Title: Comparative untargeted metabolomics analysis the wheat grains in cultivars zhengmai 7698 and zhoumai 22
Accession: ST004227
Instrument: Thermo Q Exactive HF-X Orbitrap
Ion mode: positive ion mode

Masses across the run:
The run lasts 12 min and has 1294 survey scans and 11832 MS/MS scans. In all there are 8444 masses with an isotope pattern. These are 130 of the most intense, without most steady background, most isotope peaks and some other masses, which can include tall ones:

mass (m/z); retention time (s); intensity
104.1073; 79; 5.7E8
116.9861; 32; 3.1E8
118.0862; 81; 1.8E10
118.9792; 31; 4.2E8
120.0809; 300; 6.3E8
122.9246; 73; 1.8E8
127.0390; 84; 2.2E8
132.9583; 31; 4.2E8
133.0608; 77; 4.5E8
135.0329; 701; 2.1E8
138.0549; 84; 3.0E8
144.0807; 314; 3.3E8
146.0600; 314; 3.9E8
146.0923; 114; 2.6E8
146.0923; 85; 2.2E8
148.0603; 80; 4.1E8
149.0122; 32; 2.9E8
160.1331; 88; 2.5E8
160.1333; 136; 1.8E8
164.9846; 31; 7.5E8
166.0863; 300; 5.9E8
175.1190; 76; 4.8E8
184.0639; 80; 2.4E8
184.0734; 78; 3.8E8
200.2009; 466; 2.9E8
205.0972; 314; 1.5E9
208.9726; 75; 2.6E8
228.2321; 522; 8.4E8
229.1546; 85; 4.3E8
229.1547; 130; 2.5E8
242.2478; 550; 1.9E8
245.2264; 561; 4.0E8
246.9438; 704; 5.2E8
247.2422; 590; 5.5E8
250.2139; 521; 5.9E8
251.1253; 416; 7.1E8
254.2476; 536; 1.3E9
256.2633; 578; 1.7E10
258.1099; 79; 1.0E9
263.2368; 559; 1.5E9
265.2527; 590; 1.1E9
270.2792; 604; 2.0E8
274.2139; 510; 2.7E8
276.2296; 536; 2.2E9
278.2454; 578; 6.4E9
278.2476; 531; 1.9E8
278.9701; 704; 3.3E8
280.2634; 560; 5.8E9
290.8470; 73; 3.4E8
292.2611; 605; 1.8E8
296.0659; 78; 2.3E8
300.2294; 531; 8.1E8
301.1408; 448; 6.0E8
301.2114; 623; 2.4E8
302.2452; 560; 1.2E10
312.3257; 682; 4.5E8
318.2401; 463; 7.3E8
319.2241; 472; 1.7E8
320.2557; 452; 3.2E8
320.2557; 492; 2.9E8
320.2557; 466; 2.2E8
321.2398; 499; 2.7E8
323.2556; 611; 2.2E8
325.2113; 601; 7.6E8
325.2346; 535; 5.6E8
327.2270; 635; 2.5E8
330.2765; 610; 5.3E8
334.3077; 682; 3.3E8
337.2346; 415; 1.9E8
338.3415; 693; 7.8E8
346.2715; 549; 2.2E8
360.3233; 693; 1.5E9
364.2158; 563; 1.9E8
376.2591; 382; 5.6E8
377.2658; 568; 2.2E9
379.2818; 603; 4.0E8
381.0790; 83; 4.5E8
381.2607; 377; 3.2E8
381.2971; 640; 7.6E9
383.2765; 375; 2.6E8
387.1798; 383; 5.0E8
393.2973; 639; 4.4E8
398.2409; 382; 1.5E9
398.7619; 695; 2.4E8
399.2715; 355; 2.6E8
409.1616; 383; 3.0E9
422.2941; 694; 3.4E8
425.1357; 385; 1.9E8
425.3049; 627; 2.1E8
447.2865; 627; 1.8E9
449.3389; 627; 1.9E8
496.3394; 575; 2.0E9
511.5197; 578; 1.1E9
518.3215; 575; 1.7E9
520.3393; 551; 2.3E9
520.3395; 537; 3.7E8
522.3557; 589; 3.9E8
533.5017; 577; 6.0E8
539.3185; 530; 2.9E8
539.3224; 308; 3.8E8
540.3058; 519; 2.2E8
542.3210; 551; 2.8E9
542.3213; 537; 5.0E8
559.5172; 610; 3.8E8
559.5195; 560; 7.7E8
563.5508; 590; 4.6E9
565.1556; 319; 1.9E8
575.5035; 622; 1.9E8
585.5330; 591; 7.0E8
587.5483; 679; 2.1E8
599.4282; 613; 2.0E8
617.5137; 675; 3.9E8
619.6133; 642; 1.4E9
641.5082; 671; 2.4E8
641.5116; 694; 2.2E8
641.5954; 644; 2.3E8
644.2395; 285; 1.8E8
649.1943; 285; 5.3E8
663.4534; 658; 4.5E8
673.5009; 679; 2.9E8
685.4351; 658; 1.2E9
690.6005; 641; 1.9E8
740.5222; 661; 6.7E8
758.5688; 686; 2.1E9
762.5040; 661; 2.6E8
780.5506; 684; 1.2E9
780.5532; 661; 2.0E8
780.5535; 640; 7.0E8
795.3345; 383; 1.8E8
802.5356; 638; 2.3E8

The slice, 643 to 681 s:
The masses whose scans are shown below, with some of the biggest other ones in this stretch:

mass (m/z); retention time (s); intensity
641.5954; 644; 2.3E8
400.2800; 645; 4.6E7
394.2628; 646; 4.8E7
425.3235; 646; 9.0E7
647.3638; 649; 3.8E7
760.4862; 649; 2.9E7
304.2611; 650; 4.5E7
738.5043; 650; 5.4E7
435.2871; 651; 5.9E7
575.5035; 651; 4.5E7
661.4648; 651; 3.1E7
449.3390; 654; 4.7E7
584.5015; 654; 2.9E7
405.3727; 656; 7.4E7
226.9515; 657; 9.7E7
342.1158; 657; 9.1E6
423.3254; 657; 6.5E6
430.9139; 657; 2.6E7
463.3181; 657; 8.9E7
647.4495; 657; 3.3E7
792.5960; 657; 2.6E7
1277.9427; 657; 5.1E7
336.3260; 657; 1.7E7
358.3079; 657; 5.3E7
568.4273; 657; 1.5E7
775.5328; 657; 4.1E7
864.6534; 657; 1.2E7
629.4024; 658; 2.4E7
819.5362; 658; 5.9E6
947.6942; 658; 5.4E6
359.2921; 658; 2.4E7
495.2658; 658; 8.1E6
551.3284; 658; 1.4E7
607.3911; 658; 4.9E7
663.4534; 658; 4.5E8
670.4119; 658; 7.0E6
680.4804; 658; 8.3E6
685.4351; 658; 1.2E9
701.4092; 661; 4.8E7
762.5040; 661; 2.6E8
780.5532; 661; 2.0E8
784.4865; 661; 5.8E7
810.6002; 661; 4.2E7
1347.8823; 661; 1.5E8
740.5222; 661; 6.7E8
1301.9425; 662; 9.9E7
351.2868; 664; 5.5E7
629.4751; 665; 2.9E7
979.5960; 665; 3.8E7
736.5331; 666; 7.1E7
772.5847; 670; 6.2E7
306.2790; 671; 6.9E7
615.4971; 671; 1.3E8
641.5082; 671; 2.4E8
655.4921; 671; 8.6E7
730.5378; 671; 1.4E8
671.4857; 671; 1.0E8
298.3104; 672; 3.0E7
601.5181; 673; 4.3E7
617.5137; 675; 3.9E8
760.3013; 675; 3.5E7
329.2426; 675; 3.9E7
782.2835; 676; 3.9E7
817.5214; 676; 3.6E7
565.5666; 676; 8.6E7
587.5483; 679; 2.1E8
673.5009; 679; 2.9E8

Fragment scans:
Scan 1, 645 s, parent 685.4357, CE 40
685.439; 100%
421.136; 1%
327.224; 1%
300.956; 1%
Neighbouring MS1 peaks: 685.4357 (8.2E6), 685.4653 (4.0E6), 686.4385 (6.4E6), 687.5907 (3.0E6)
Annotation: Composition C42H63NaO4P+; not identified further. Another ion of the same compound would help confirm this.

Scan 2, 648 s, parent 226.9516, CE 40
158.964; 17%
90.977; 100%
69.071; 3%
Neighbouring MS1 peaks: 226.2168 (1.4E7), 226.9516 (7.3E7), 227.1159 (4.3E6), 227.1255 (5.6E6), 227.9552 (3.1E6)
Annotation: Likely salt cluster ion.

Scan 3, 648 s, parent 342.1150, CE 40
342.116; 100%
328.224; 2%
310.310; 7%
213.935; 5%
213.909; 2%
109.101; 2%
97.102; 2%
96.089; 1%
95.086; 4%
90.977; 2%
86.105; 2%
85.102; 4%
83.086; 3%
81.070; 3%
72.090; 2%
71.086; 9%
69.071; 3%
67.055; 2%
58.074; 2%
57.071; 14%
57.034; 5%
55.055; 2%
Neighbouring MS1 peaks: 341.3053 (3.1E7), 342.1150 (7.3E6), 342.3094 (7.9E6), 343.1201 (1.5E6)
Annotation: Small ions: 109.101 C8H13+, 97.102 C7H13+, 95.086 C7H11+, 85.102 C6H13+, 83.086 C6H11+, 81.070 C6H9+, 71.086 C5H11+, 69.071 C5H9+, 67.055 C5H7+, 57.071 C4H9+, 57.034 C3H5O+, 55.055 C4H7+. No formula scored well. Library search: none. The spectrum may be mixed.

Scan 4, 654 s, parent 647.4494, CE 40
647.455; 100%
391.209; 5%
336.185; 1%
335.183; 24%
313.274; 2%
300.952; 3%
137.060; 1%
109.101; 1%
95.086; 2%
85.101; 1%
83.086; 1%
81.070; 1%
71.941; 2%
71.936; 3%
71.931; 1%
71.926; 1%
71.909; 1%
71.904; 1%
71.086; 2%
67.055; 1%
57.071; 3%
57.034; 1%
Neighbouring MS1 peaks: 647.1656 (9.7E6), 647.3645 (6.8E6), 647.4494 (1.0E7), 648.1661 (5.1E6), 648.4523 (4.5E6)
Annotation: Small ions: 95.086 C7H11+, 85.101 C6H13+, 81.070 C6H9+, 71.086 C5H11+, 57.071 C4H9+, 57.034 C3H5O+. Ranked ion formulas (unconfirmed): C36H64NaO8+, score 0.35. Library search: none. The spectrum may be mixed.

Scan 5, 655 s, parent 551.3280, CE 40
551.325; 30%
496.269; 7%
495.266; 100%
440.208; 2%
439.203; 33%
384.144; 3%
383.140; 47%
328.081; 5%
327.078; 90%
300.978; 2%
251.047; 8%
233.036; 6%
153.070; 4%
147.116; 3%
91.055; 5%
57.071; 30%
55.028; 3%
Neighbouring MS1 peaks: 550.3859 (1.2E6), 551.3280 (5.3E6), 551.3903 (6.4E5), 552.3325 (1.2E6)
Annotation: Composition C34H48O4P+; not identified further.
Peak formulas, by exact mass: m/z 551.325 C34H48O4P+ (precursor); m/z 495.266 C30H40O4P+ (C4H8 lost); m/z 439.203 C26H32O4P+; m/z 383.140 C22H24O4P+; m/z 327.078 C18H16O4P+; m/z 251.047 C12H12O4P+; m/z 233.036 C12H10O3P+; m/z 91.055 C7H7+; m/z 57.071 C4H9+

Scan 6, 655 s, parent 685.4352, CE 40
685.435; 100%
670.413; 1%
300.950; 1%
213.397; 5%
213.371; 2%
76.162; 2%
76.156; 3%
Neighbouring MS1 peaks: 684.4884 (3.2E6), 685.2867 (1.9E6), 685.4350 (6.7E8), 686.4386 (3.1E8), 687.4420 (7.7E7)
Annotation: Composition C42H63NaO4P+; not identified further. Another ion of the same compound would help confirm this.

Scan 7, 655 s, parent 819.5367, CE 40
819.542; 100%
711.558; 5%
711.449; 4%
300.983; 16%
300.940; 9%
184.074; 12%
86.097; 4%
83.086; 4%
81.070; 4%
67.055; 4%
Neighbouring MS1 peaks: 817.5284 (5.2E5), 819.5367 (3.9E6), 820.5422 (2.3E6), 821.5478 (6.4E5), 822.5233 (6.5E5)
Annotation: Small ions: 86.097 C5H12N+, 83.086 C6H11+, 81.070 C6H9+, 67.055 C5H7+. No formula scored well. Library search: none.

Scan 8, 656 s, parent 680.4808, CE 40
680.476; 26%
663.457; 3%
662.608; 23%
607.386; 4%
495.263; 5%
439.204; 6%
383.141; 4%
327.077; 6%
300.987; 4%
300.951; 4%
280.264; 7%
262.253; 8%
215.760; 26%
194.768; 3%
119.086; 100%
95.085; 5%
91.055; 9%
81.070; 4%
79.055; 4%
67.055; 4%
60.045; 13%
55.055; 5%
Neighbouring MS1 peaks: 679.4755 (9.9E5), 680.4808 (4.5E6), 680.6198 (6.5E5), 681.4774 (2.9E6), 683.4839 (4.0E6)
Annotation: Comes out with scan 1, and the two masses fit one molecule, C42H63O4P, as [M+Na]+ there and [M+NH4]+ here. So this ion is probably C42H67NO4P+.
Peak formulas, by exact mass: m/z 680.476 C42H67NO4P+ (precursor); m/z 439.204 C26H32O4P+; m/z 383.141 C22H24O4P+; m/z 280.264 C18H34NO+; m/z 262.253 C18H32N+; m/z 119.086 C9H11+; m/z 95.085 C7H11+; m/z 91.055 C7H7+; m/z 81.070 C6H9+; m/z 67.055 C5H7+; m/z 55.055 C4H7+

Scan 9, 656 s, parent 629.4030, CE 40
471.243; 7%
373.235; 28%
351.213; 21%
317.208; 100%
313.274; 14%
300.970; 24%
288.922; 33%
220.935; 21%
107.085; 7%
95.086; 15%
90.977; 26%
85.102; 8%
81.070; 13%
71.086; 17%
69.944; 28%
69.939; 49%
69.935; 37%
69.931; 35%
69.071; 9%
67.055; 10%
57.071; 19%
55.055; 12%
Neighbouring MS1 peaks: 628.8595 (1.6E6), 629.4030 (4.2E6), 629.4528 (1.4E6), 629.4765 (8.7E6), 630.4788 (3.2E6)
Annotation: Small ions: 107.085 C8H11+, 95.086 C7H11+, 85.102 C6H13+, 81.070 C6H9+, 71.086 C5H11+, 67.055 C5H7+, 57.071 C4H9+, 55.055 C4H7+. No formula scored well. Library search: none. The spectrum may be mixed.

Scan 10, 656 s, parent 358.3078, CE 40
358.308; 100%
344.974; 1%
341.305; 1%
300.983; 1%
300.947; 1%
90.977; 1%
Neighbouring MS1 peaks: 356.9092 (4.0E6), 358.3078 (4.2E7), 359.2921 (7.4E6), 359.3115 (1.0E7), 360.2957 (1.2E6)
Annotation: Composition C22H41NNaO+; not identified further. Another ion of the same compound would help confirm this.

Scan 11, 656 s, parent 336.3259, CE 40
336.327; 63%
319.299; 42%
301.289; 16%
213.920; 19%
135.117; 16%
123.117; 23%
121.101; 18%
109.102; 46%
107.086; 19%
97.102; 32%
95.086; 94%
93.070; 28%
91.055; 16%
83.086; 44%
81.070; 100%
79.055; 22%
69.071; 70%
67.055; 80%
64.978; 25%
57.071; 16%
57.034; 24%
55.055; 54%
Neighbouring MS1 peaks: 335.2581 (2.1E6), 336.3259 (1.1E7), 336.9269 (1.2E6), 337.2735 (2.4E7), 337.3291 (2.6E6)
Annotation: Composition C22H42NO+; not identified further.
Peak formulas, by exact mass: m/z 336.327 C22H42NO+ (precursor); m/z 319.299 C22H39O+ (NH3 lost); m/z 301.289 C22H37+ (H2O + NH3 lost); m/z 135.117 C10H15+; m/z 123.117 C9H15+; m/z 121.101 C9H13+; m/z 109.102 C8H13+; m/z 107.086 C8H11+; m/z 97.102 C7H13+; m/z 95.086 C7H11+; m/z 93.070 C7H9+; m/z 91.055 C7H7+; m/z 83.086 C6H11+; m/z 81.070 C6H9+; m/z 79.055 C6H7+; m/z 69.071 C5H9+; m/z 67.055 C5H7+; m/z 57.071 C4H9+; m/z 57.034 C3H5O+; m/z 55.055 C4H7+

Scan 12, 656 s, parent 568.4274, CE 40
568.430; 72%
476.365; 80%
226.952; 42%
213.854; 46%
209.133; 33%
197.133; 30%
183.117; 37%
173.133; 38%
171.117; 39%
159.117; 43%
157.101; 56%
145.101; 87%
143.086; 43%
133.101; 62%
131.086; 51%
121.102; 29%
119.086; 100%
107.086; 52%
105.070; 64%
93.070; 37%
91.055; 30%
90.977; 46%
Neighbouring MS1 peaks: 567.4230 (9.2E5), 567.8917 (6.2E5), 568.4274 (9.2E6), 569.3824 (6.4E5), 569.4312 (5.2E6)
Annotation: Small ions: 173.133 C13H17+, 171.117 C13H15+, 159.117 C12H15+, 157.101 C12H13+, 145.101 C11H13+, 143.086 C11H11+, 133.101 C10H13+, 131.086 C10H11+, 121.102 C9H13+, 119.086 C9H11+, 107.086 C8H11+, 105.070 C8H9+, 93.070 C7H9+, 91.055 C7H7+. Ranked ion formulas (unconfirmed): C36H59NO2P+, score 0.10. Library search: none.

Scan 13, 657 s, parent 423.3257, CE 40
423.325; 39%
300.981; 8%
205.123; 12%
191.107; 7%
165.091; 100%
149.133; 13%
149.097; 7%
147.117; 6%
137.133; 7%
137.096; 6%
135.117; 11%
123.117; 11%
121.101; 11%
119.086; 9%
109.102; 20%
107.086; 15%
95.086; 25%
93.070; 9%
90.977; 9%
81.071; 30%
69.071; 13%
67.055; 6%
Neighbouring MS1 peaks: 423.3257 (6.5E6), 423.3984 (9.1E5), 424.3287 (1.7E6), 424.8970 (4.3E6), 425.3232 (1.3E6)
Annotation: Composition C29H43O2+; not identified further.
Peak formulas, by exact mass: m/z 423.325 C29H43O2+ (precursor); m/z 205.123 C13H17O2+; m/z 191.107 C12H15O2+; m/z 165.091 C10H13O2+; m/z 149.133 C11H17+; m/z 149.097 C10H13O+; m/z 147.117 C11H15+; m/z 137.133 C10H17+; m/z 137.096 C9H13O+; m/z 135.117 C10H15+; m/z 123.117 C9H15+; m/z 121.101 C9H13+; m/z 119.086 C9H11+; m/z 109.102 C8H13+; m/z 107.086 C8H11+; m/z 95.086 C7H11+; m/z 93.070 C7H9+; m/z 81.071 C6H9+; m/z 69.071 C5H9+; m/z 67.055 C5H7+

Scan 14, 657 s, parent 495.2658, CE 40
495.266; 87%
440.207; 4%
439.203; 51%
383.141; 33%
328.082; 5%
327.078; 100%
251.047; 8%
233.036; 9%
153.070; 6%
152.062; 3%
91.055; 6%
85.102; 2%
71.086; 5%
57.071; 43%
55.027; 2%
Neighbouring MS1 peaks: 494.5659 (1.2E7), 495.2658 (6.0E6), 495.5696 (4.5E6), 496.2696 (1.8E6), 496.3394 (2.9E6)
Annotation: Appears at about the same time as scan 5, which has this ion among its fragments, so it may be a piece broken off in the ion source. Going by this scan only: Composition C30H40O4P+; not identified further.
Peak formulas, by exact mass: m/z 495.266 C30H40O4P+ (precursor); m/z 439.203 C26H32O4P+ (C4H8 lost); m/z 383.141 C22H24O4P+; m/z 327.078 C18H16O4P+; m/z 251.047 C12H12O4P+; m/z 233.036 C12H10O3P+; m/z 153.070 C12H9+; m/z 91.055 C7H7+; m/z 71.086 C5H11+; m/z 57.071 C4H9+

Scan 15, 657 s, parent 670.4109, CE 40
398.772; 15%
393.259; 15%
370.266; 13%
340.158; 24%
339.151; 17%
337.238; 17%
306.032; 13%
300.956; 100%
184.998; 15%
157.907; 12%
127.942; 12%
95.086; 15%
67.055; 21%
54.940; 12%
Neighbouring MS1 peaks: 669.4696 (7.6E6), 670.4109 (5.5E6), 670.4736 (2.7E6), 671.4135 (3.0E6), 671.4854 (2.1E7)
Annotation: Appears at about the same time as scan 6, whose fragments include this mass, so it may be a piece formed before the scan. Without that clue: Small ions: 95.086 C7H11+, 67.055 C5H7+. No formula scored well. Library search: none.

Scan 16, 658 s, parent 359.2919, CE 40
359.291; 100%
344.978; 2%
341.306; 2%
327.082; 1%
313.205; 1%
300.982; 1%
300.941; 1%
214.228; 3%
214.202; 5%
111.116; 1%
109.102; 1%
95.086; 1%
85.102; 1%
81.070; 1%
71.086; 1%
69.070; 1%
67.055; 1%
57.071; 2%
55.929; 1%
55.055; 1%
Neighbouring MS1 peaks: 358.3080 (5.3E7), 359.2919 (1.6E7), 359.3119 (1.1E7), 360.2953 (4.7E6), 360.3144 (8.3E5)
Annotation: Small ions: 109.102 C8H13+, 95.086 C7H11+, 85.102 C6H13+, 81.070 C6H9+, 71.086 C5H11+, 69.070 C5H9+, 67.055 C5H7+, 57.071 C4H9+. No formula scored well. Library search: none.

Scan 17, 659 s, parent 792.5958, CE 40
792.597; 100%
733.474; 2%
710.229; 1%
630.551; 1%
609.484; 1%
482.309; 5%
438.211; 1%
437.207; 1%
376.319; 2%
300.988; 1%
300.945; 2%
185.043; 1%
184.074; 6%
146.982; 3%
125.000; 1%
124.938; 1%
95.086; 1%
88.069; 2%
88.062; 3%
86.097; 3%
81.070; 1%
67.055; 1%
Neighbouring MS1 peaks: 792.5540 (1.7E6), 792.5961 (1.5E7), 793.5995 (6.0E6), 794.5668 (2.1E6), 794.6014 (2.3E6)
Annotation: Small ions: 95.086 C7H11+, 86.097 C5H12N+, 81.070 C6H9+, 67.055 C5H7+. No formula scored well. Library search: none.

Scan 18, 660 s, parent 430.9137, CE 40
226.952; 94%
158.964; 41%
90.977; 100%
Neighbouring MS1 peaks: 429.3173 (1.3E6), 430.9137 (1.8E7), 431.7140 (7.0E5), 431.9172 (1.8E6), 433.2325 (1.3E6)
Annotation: Likely salt cluster ion.

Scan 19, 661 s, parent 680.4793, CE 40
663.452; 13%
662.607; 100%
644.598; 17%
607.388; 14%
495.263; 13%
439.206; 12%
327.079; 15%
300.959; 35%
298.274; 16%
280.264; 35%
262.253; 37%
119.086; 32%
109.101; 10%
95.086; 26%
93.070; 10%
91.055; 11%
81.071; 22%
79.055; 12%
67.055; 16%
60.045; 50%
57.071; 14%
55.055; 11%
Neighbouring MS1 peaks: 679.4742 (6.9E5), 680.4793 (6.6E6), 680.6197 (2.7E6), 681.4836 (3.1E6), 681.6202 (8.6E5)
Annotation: This mass peaks at the same time as that of scan 1, and the two masses fit one molecule, C42H63O4P, as [M+Na]+ there and [M+NH4]+ here. That would make the ion C42H67NO4P+.
Peak formulas, by exact mass: m/z 439.206 C26H32O4P+; m/z 327.079 C18H16O4P+; m/z 280.264 C18H34NO+; m/z 262.253 C18H32N+; m/z 119.086 C9H11+; m/z 109.101 C8H13+; m/z 95.086 C7H11+; m/z 93.070 C7H9+; m/z 91.055 C7H7+; m/z 81.071 C6H9+; m/z 79.055 C6H7+; m/z 67.055 C5H7+; m/z 57.071 C4H9+; m/z 55.055 C4H7+

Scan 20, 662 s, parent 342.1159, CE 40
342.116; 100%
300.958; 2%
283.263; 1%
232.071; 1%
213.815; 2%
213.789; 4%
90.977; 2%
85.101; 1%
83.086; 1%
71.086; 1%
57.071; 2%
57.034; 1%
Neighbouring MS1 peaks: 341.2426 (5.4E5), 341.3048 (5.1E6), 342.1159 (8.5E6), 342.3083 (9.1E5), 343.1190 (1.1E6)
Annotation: Small ions: 85.101 C6H13+, 83.086 C6H11+, 71.086 C5H11+, 57.034 C3H5O+. No formula scored well. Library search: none.

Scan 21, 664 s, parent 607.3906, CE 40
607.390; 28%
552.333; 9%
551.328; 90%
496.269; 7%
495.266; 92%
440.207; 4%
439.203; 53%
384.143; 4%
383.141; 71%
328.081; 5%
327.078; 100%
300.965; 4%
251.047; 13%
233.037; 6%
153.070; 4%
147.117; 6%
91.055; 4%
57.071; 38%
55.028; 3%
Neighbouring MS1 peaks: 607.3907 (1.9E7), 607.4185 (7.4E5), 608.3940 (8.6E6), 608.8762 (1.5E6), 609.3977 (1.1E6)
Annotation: C38H56O4P+; most likely C38H55O4P as [M+H]+. No structure assigned.
Possible structures for C38H55O4P [M+H]+ (probability): CC(C)(C)c1ccc(OP(=O)(Oc2ccc(C(C)(C)C)cc2C(C)(C)C)Oc2ccc(C(C)(C)C)cc2C(C)(C)C)cc1 (in silico) (15%); (2-tert-butylphenyl) bis(2,4-ditert-butylphenyl) phosphate, CC(C)(C)c1ccc(OP(=O)(Oc2ccccc2C(C)(C)C)Oc2ccc(C(C)(C)C)cc2C(C)(C)C)c(C(C)(C)C)c1 (14%); something else (71%)
Peak formulas, by exact mass: m/z 607.390 C38H56O4P+ (precursor); m/z 551.328 C34H48O4P+ (C4H8 lost); m/z 495.266 C30H40O4P+; m/z 439.203 C26H32O4P+; m/z 383.141 C22H24O4P+; m/z 327.078 C18H16O4P+; m/z 251.047 C12H12O4P+; m/z 233.037 C12H10O3P+; m/z 147.117 C11H15+; m/z 91.055 C7H7+; m/z 57.071 C4H9+

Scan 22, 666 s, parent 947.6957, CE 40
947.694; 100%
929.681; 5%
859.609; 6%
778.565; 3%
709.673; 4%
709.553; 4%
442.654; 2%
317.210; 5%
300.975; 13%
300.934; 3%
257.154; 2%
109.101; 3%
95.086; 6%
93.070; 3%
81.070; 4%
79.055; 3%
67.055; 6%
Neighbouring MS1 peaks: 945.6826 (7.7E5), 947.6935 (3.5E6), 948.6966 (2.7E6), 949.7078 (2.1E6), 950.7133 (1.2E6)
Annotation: Small ions: 95.086 C7H11+, 93.070 C7H9+, 81.070 C6H9+, 79.055 C6H7+, 67.055 C5H7+. No formula scored well. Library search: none.

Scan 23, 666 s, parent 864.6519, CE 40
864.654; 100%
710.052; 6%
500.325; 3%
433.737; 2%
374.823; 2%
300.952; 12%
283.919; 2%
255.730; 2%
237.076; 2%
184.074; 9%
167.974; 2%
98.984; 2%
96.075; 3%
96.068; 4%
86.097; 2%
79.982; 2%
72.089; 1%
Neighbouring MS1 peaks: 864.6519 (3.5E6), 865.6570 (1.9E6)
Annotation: Fragments are those of a phosphatidylcholine. Mass fits PC 42:5, C50H90NO8P, as [M+H]+. Sum composition; the individual chains are not resolved.
Peak formulas, by exact mass: m/z 864.654 C50H91NO8P+ (precursor); m/z 237.076 C12H13O5+; m/z 184.074 C5H15NO4P+; m/z 98.984 H4O4P+; m/z 86.097 C5H12N+

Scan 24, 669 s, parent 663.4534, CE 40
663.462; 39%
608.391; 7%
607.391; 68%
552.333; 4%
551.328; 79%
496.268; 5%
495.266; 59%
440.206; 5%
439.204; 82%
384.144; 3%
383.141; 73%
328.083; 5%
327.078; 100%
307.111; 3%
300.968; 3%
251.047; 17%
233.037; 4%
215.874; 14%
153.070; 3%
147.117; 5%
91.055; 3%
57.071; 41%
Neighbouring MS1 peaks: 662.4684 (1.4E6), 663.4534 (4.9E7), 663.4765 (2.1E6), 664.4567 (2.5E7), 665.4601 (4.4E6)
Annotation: This mass peaks at the same time as that of scan 1, and together they fit one molecule, C42H63O4P, as [M+Na]+ there and [M+H]+ here. Tentative: Tris(2,4-di-tert-butylphenyl)phosphate (C42H63O4P, [M+H]+), CC(C)(C)c1ccc(OP(=O)(Oc2ccc(C(C)(C)C)cc2C(C)(C)C)Oc2ccc(C(C)(C)C)cc2C(C)(C)C)c(C(C)(C)C)c1, or a close isomer.
Peak formulas, by exact mass: m/z 663.462 C42H64O4P+ (precursor); m/z 607.391 C38H56O4P+ (C4H8 lost); m/z 551.328 C34H48O4P+; m/z 495.266 C30H40O4P+; m/z 439.204 C26H32O4P+; m/z 383.141 C22H24O4P+; m/z 327.078 C18H16O4P+

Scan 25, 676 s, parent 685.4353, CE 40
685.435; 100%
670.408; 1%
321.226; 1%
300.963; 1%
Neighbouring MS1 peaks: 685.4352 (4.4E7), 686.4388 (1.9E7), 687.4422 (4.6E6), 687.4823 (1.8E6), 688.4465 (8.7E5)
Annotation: Comes out with scan 24, and the two masses fit one molecule, C42H63O4P, as [M+H]+ there and [M+Na]+ here. The ion is then C42H63NaO4P+.

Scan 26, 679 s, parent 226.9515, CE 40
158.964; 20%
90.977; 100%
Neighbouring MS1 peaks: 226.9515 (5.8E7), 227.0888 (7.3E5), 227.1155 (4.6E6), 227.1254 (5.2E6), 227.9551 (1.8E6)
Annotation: Likely salt cluster ion.

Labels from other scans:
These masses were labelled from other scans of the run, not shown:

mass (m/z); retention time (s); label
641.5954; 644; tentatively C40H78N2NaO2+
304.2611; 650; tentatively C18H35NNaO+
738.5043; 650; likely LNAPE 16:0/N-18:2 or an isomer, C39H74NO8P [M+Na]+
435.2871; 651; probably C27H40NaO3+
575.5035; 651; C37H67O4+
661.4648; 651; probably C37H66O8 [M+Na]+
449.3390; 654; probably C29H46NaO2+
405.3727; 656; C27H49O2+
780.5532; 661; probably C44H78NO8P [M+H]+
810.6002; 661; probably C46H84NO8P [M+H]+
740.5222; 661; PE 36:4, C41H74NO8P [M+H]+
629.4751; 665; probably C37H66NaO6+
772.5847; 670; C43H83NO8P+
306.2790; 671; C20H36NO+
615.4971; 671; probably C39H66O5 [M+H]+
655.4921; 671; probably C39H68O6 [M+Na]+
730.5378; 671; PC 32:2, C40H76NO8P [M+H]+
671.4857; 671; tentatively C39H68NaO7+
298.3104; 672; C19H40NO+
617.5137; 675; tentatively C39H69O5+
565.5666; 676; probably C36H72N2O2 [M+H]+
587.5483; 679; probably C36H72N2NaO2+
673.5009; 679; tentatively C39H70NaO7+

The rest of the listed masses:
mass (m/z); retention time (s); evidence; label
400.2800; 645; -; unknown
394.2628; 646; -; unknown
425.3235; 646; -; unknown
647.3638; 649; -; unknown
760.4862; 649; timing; probably [M+2Na-H]+ of the molecule that gives 738.5043 (likely LNAPE 16:0/N-18:2 or an isomer)
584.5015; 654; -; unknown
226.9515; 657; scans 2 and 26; probably a salt cluster ion
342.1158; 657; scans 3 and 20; unknown
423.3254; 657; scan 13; C29H43O2+
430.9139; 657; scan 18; probably a salt cluster ion
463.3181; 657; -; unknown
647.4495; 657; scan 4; unknown
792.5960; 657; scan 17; unknown
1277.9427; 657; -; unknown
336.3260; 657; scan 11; C22H42NO+
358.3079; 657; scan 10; probably C22H41NNaO+
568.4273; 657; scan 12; unknown
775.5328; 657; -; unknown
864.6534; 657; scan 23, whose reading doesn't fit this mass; unknown
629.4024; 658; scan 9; unknown
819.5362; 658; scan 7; unknown
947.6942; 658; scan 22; unknown
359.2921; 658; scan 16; unknown
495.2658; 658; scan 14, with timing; C30H40O4P+, probably an in-source fragment of the molecule that gives 663.4534 (tentatively Tris(2,4-di-tert-butylphenyl)phosphate or an isomer), usually a lab contaminant
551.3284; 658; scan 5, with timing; C34H48O4P+, probably an in-source fragment of the molecule that gives 663.4534 (tentatively Tris(2,4-di-tert-butylphenyl)phosphate or an isomer), usually a lab contaminant
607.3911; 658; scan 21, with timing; C38H56O4P+, probably an in-source fragment of the molecule that gives 663.4534 (tentatively Tris(2,4-di-tert-butylphenyl)phosphate or an isomer), usually a lab contaminant
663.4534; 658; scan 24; tentatively Tris(2,4-di-tert-butylphenyl)phosphate or an isomer, C42H63O4P [M+H]+, usually a lab contaminant
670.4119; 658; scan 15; unknown
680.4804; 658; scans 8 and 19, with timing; probably [M+NH4]+ of the molecule that gives 663.4534 (tentatively Tris(2,4-di-tert-butylphenyl)phosphate or an isomer), usually a lab contaminant
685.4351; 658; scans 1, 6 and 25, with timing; probably [M+Na]+ of the molecule that gives 663.4534 (tentatively Tris(2,4-di-tert-butylphenyl)phosphate or an isomer), usually a lab contaminant
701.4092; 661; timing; probably [M+K]+ of the molecule that gives 663.4534 (tentatively Tris(2,4-di-tert-butylphenyl)phosphate or an isomer), usually a lab contaminant
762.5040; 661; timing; probably [M+Na]+ of the molecule that gives 740.5222 (PE 36:4)
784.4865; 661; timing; probably [M+2Na-H]+ of the molecule that gives 740.5222 (PE 36:4)
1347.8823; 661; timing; probably [2M+Na]+ of the molecule that gives 663.4534 (tentatively Tris(2,4-di-tert-butylphenyl)phosphate or an isomer), usually a lab contaminant
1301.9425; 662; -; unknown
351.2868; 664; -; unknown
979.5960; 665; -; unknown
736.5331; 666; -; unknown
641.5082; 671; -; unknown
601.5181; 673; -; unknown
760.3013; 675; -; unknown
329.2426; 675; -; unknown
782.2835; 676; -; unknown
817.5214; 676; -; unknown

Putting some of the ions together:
- At 650 s, 2 masses probably come from one molecule, likely LNAPE 16:0/N-18:2 or an isomer (C39H74NO8P): 738.5043 [M+Na]+ and 760.4862 [M+2Na-H]+.
- At 658 s, 8 masses probably come from one molecule, tentatively Tris(2,4-di-tert-butylphenyl)phosphate or an isomer (C42H63O4P), usually a lab contaminant: 663.4534 [M+H]+, 685.4351 [M+Na]+, 680.4804 [M+NH4]+, 701.4092 [M+K]+, 1347.8823 [2M+Na]+, 495.2658 fragment, 551.3284 fragment and 607.3911 fragment.
- At 661 s, 3 masses probably come from one molecule, PE 36:4 (C41H74NO8P): 740.5222 [M+H]+, 762.5040 [M+Na]+ and 784.4865 [M+2Na-H]+.